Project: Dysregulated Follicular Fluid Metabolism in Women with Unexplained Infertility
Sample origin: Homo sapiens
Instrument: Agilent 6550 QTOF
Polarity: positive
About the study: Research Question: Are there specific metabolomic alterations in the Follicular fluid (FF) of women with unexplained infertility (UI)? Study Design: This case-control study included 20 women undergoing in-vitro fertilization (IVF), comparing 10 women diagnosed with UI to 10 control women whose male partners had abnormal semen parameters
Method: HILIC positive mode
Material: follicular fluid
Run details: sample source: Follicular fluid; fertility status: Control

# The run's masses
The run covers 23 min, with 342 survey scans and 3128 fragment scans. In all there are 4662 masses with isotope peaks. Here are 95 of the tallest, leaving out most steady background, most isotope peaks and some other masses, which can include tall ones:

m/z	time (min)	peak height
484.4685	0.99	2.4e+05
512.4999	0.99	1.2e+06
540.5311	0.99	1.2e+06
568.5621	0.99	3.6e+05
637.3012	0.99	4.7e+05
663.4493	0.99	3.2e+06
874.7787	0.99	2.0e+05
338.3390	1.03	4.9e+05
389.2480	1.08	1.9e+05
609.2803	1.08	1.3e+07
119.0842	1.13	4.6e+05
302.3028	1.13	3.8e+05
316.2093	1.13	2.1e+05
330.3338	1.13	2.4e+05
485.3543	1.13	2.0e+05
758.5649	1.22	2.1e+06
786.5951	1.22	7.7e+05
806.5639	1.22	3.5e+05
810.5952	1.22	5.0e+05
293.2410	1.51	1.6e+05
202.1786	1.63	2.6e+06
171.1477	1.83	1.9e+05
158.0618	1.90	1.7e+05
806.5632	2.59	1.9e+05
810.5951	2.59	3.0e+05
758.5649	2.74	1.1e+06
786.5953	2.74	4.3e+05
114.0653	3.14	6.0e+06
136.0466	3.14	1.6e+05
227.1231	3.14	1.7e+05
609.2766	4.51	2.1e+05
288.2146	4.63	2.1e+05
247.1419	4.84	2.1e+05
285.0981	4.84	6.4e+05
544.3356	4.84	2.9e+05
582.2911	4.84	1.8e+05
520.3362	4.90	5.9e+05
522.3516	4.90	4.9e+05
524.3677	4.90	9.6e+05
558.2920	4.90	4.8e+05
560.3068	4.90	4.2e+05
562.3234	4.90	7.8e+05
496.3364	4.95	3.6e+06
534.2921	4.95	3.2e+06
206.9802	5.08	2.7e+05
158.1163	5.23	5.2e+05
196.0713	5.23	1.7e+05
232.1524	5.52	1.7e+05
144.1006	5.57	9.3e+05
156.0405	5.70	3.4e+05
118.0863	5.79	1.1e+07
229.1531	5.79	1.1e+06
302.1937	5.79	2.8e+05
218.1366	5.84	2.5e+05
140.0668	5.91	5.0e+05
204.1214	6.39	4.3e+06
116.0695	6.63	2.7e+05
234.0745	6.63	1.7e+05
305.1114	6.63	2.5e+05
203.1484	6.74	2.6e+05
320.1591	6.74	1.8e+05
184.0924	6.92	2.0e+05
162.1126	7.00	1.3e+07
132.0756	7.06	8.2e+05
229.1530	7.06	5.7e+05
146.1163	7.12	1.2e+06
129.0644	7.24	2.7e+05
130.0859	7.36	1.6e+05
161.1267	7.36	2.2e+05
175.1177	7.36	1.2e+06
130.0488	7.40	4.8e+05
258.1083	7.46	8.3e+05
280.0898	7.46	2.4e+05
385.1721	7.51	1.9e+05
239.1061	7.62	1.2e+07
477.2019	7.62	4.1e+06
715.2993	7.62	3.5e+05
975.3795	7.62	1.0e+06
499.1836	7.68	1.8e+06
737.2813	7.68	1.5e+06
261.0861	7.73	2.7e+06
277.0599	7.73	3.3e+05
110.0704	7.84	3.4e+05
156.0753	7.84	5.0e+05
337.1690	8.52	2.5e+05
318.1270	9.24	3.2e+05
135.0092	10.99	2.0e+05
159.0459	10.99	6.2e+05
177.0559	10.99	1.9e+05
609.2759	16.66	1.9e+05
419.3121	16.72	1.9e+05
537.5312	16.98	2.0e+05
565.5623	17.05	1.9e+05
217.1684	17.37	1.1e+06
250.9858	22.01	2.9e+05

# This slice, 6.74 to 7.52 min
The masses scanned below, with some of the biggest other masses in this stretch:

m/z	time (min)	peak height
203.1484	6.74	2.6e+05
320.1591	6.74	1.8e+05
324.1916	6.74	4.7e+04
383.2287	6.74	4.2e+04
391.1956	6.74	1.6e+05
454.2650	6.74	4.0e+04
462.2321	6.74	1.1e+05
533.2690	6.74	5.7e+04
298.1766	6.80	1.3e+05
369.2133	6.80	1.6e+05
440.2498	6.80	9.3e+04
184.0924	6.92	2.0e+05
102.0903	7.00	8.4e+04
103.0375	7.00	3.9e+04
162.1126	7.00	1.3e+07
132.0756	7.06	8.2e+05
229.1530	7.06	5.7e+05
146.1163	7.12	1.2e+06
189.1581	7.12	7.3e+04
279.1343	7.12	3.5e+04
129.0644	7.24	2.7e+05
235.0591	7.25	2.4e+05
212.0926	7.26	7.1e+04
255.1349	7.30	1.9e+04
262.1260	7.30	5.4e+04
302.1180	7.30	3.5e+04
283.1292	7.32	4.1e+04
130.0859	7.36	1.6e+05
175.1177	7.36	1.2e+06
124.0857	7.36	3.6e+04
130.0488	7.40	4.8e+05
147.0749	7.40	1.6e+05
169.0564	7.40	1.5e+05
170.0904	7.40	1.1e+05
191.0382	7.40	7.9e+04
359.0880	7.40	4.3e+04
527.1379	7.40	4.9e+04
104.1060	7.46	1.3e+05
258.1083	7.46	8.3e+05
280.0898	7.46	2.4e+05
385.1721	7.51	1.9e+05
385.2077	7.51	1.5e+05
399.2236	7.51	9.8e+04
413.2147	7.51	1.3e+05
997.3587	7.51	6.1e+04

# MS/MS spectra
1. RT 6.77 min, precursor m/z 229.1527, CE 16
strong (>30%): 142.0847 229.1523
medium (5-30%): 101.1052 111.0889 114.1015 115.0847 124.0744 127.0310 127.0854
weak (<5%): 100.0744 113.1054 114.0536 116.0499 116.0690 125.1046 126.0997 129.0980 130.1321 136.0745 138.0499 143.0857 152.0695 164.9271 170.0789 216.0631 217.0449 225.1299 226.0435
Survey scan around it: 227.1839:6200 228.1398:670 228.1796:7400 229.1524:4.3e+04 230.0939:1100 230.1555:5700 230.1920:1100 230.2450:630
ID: Tentative composition C11H21N2O3+. A better scan would help confirm this. Confidence 0.79.
Peak assignments:
100.0744 C5H10NO+ (loss of C6H11NO2)
113.1054 C6H13N2+ (loss of C5H8O3)
114.0536 C5H8NO2+ (loss of C6H13NO)
115.0847 C5H11N2O+ (loss of C6H10O2)
116.0690 C5H10NO2+ (loss of C6H11NO)
124.0744 C7H10NO+ (loss of C4H11NO2)
127.0854 C6H11N2O+ (loss of C5H10O2)
136.0745 C8H10NO+
142.0847 C7H12NO2+ (loss of C4H9NO)
152.0695 C8H10NO2+
170.0789 C8H12NO3+ (loss of C3H9N)
229.1523 C11H21N2O3+ (precursor)

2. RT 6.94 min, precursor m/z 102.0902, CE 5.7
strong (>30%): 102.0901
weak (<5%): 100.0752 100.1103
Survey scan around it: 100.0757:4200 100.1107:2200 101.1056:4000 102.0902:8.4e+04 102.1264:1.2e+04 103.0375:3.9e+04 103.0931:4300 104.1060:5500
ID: Tentative composition C5H12NO+.

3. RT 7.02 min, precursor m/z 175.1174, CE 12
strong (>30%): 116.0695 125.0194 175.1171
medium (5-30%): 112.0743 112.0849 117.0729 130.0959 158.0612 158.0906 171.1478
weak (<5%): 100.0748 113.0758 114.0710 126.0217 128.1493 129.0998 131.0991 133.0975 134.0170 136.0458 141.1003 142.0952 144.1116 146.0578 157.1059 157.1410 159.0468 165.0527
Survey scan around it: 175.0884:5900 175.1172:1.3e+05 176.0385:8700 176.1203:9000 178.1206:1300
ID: Likely formula C6H14N4O2 ([M+H]+, ion C6H15N4O2+). Confidence 0.92. Likely class: Carboxylic acids and derivatives.
Peak assignments:
100.0748 C5H10NO+ (loss of CH5N3O)
116.0695 C5H10NO2+ (loss of CH5N3)
130.0959 C5H12N3O+ (loss of CH3NO)
158.0906 C6H12N3O2+ (loss of NH3)
175.1171 C6H15N4O2+ (precursor)
Structure candidates for C6H14N4O2 [M+H]+, most likely first:
19% Arginine, NC(N)=NCCCC(N)C(=O)O
81% not listed

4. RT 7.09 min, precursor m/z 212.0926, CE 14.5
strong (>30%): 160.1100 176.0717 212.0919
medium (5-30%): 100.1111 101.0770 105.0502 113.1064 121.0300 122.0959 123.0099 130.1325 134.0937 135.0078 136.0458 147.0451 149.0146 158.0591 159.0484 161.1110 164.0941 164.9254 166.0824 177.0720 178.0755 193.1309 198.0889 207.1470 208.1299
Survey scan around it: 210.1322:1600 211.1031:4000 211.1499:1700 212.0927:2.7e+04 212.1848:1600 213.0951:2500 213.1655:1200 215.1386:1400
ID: Mass differences fit 2 H2O to 176.0717, C3H9NO2 to 121.0300. By mass alone: 122.0959 C8H12N+, 100.1111 C6H14N+.

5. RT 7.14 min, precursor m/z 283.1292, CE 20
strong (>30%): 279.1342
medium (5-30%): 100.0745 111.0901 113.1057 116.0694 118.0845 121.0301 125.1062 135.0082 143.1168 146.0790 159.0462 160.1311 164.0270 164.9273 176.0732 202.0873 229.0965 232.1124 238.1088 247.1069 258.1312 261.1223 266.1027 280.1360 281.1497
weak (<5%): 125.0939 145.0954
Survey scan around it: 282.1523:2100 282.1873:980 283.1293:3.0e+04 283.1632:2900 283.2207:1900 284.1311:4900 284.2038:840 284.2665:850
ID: Tentative composition C10H23N2O5S+. A better scan would help confirm this. Some main peaks are unassigned, so the spectrum may be mixed.

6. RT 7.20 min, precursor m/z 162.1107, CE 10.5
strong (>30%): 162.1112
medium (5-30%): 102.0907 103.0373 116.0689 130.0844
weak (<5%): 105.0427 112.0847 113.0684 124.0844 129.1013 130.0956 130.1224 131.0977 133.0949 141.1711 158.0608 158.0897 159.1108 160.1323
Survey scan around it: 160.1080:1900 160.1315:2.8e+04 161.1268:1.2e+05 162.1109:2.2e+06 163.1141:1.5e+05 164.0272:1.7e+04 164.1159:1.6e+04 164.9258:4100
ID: Ion formula C7H16NO3+; adduct and structure open. Confidence 0.94.
Peak assignments:
102.0907 C5H12NO+ (loss of C2H4O2)
103.0373 C4H7O3+ (loss of C3H9N)
116.0689 C5H10NO2+ (loss of C2H6O)
130.0844 C6H12NO2+ (loss of CH4O)
162.1112 C7H16NO3+ (precursor)

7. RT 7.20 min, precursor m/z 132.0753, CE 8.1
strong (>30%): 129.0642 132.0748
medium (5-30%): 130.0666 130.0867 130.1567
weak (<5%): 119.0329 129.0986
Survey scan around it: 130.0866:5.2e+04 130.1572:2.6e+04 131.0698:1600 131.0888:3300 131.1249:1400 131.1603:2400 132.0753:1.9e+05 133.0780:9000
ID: Ion formula C4H10N3O2+; adduct and structure open. A better scan would help confirm this. Some main peaks are unassigned, so the spectrum may be mixed.

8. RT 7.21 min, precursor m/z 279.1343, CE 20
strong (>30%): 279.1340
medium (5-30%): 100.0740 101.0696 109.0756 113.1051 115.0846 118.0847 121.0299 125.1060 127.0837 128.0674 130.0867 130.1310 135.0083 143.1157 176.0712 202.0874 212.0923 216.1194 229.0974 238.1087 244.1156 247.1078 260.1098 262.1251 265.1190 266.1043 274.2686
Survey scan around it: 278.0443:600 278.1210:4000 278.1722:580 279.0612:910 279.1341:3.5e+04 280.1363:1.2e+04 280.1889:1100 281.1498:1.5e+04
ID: Mass differences fit CH4O to 247.1078. By mass alone: 125.1060 C7H13N2+, 118.0847 C5H12NO2+, 109.0756 C6H9N2+, 101.0696 C4H9N2O+.

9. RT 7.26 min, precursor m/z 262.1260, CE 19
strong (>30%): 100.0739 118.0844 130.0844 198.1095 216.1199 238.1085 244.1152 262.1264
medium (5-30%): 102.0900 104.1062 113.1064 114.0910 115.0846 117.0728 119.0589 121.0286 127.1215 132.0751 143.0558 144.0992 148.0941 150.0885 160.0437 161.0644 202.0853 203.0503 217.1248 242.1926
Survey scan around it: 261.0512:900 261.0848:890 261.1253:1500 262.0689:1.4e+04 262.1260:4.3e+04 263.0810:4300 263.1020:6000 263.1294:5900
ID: Ion formula C11H20NO6+; adduct and structure open.

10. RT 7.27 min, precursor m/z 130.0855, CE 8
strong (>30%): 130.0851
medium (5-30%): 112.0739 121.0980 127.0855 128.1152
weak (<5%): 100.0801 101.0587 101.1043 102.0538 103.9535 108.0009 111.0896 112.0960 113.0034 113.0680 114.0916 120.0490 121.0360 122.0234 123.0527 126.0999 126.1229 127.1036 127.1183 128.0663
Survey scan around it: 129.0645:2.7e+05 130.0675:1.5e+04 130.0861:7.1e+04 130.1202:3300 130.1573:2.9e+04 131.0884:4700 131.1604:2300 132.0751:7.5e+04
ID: Ion formula C6H12NO2+; adduct and structure open.

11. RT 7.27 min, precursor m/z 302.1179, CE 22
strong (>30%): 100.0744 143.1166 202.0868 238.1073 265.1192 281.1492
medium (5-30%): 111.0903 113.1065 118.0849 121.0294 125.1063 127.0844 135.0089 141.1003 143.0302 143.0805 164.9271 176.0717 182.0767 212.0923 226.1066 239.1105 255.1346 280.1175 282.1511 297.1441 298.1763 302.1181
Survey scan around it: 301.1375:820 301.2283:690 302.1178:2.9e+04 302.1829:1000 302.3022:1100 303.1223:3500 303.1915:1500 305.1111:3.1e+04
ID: Tentative composition C11H21NNaO7+. This ion alone may not settle the call.

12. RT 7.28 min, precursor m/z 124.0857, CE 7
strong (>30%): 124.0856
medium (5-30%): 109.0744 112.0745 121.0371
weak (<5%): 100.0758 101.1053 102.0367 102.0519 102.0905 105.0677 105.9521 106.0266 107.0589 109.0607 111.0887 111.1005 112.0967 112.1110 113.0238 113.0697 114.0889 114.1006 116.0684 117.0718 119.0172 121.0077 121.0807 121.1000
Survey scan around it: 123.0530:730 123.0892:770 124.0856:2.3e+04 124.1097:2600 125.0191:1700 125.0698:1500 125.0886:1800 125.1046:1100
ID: Tentative composition C6H10N3+.

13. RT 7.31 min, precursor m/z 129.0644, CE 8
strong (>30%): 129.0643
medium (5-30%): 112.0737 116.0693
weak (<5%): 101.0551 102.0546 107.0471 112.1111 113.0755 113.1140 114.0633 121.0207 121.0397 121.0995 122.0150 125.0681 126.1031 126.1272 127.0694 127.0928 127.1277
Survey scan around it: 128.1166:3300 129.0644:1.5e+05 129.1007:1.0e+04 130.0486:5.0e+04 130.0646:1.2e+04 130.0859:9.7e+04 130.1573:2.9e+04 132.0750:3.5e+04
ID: Tentative composition C5H9N2O2+. A better scan would help confirm this.

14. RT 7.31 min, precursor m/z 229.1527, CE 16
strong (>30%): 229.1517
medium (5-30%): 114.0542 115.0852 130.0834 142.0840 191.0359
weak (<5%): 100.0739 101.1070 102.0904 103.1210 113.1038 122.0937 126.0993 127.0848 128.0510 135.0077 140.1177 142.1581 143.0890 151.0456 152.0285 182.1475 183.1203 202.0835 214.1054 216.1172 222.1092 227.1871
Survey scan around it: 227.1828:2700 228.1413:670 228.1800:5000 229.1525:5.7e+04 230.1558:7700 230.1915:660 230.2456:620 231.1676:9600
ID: Ion formula C11H21N2O3+; adduct and structure open. A better scan would help confirm this.

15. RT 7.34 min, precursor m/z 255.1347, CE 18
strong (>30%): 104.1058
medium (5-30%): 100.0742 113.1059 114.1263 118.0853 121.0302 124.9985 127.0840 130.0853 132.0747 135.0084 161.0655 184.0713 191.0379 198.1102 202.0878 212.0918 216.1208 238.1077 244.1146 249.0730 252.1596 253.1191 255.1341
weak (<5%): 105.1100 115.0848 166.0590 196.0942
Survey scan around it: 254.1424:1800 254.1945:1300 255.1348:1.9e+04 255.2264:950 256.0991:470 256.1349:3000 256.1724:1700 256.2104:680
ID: Mass differences fit NH3 to 238.1077. By mass alone: 118.0853 C5H12NO2+, 114.1263 C7H16N+, 113.1059 C6H13N2+, 104.1058 C5H14NO+.

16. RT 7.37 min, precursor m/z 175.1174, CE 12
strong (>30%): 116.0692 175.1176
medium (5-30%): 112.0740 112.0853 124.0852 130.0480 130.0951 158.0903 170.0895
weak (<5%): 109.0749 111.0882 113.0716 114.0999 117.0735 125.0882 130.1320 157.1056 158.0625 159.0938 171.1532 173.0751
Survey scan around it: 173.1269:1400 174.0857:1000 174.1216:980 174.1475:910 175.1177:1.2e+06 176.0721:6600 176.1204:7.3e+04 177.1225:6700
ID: [M+H]+ of C6H14N4O2, probably Arginine, NC(N)=NCCCC(N)C(=O)O. Confidence 0.81. Likely class: Carboxylic acids and derivatives.
Peak assignments:
112.0853 C5H10N3+ (loss of CH5NO2)
116.0692 C5H10NO2+ from *CCCC(N)C(=O)O
158.0903 C6H12N3O2+ (loss of NH3)
175.1176 C6H15N4O2+ (precursor)
Structure candidates for C6H14N4O2 [M+H]+, most likely first:
81% Arginine, NC(N)=NCCCC(N)C(=O)O
19% not listed

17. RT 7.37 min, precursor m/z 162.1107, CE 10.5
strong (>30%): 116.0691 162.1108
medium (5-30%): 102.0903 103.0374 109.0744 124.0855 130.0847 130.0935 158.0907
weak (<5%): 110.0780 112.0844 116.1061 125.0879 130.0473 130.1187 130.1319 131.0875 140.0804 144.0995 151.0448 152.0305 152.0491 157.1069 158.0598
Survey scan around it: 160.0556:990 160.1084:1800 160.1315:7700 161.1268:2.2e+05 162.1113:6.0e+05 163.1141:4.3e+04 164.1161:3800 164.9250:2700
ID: Ion formula C7H16NO3+; adduct and structure open. A better scan would help confirm this. Confidence 0.92.
Peak assignments:
102.0903 C5H12NO+ (loss of C2H4O2)
103.0374 C4H7O3+ (loss of C3H9N)
116.0691 C5H10NO2+ (loss of C2H6O)
116.1061 C6H14NO+ (loss of CH2O2)
130.0847 C6H12NO2+ (loss of CH4O)
162.1108 C7H16NO3+ (precursor)

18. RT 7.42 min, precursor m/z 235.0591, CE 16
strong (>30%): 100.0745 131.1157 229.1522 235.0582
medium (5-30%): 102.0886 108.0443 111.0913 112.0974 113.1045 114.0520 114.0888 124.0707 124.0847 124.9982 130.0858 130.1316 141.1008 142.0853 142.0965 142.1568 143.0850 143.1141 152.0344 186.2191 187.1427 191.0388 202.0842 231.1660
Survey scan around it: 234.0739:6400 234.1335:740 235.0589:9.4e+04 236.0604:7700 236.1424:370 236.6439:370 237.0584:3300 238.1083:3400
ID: By mass alone: 130.0858 C6H12NO2+.

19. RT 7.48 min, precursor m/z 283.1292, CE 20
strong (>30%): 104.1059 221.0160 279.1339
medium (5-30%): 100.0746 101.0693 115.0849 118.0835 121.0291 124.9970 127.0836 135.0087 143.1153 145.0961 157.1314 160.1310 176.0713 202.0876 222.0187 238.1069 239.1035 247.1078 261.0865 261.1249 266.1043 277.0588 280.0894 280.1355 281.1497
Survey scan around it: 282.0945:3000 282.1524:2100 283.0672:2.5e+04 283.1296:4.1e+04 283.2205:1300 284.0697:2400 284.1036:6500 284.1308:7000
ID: Tentative composition C10H23N2O5S+. A better scan would help confirm this.

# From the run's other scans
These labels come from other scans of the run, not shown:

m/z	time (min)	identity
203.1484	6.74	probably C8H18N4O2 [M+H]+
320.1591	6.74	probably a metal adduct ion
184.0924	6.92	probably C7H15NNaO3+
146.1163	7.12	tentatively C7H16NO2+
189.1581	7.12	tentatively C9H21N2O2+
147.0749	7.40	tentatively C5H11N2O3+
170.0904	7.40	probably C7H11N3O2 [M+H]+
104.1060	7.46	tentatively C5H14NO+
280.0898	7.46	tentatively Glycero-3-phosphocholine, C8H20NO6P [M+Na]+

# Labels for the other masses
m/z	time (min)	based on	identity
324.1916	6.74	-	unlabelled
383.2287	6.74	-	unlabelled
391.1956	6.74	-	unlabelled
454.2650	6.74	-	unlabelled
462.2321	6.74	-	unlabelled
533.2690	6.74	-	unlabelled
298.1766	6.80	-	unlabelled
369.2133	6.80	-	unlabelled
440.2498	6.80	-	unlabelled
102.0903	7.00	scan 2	tentatively C5H12NO+
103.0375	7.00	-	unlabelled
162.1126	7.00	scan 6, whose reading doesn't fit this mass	unlabelled
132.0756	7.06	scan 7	probably C4H10N3O2+ (the spectrum may be mixed)
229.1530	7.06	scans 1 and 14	tentatively C11H21N2O3+
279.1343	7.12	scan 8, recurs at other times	unlabelled (perhaps background, or a peak's tail)
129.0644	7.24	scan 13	tentatively C5H9N2O2+
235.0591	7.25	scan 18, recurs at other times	unlabelled (perhaps background, or a peak's tail)
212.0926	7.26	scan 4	unlabelled
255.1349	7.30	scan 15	unlabelled
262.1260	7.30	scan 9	probably C11H20NO6+
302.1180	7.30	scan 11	tentatively C11H21NNaO7+
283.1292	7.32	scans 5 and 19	tentatively C10H23N2O5S+ (the spectrum may be mixed)
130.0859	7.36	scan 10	probably C6H12NO2+
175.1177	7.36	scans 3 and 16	likely Arginine, C6H14N4O2 [M+H]+
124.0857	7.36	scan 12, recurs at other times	tentatively C6H10N3+ (perhaps background, or a peak's tail)
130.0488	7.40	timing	probably [M+H-NH3]+ of the molecule that gives 147.0749 (tentatively C5H10N2O3)
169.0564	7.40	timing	probably [M+Na]+ of the molecule that gives 147.0749 (tentatively C5H10N2O3)
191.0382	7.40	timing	probably [M+2Na-H]+ of the molecule that gives 147.0749 (tentatively C5H10N2O3)
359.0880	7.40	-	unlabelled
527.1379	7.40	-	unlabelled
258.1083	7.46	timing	probably [M+H]+ of the molecule that gives 280.0898 (tentatively Glycero-3-phosphocholine)
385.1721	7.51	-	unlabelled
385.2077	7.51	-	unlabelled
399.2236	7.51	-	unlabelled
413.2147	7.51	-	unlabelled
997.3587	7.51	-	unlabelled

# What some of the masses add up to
- At 7.40 min, 4 masses probably come from one molecule, C5H10N2O3: 147.0749 [M+H]+, 169.0564 [M+Na]+, 191.0382 [M+2Na-H]+ and 130.0488 [M+H-NH3]+.
- At 7.46 min, 2 masses probably come from one molecule, tentatively Glycero-3-phosphocholine (C8H20NO6P): 280.0898 [M+Na]+ and 258.1083 [M+H]+.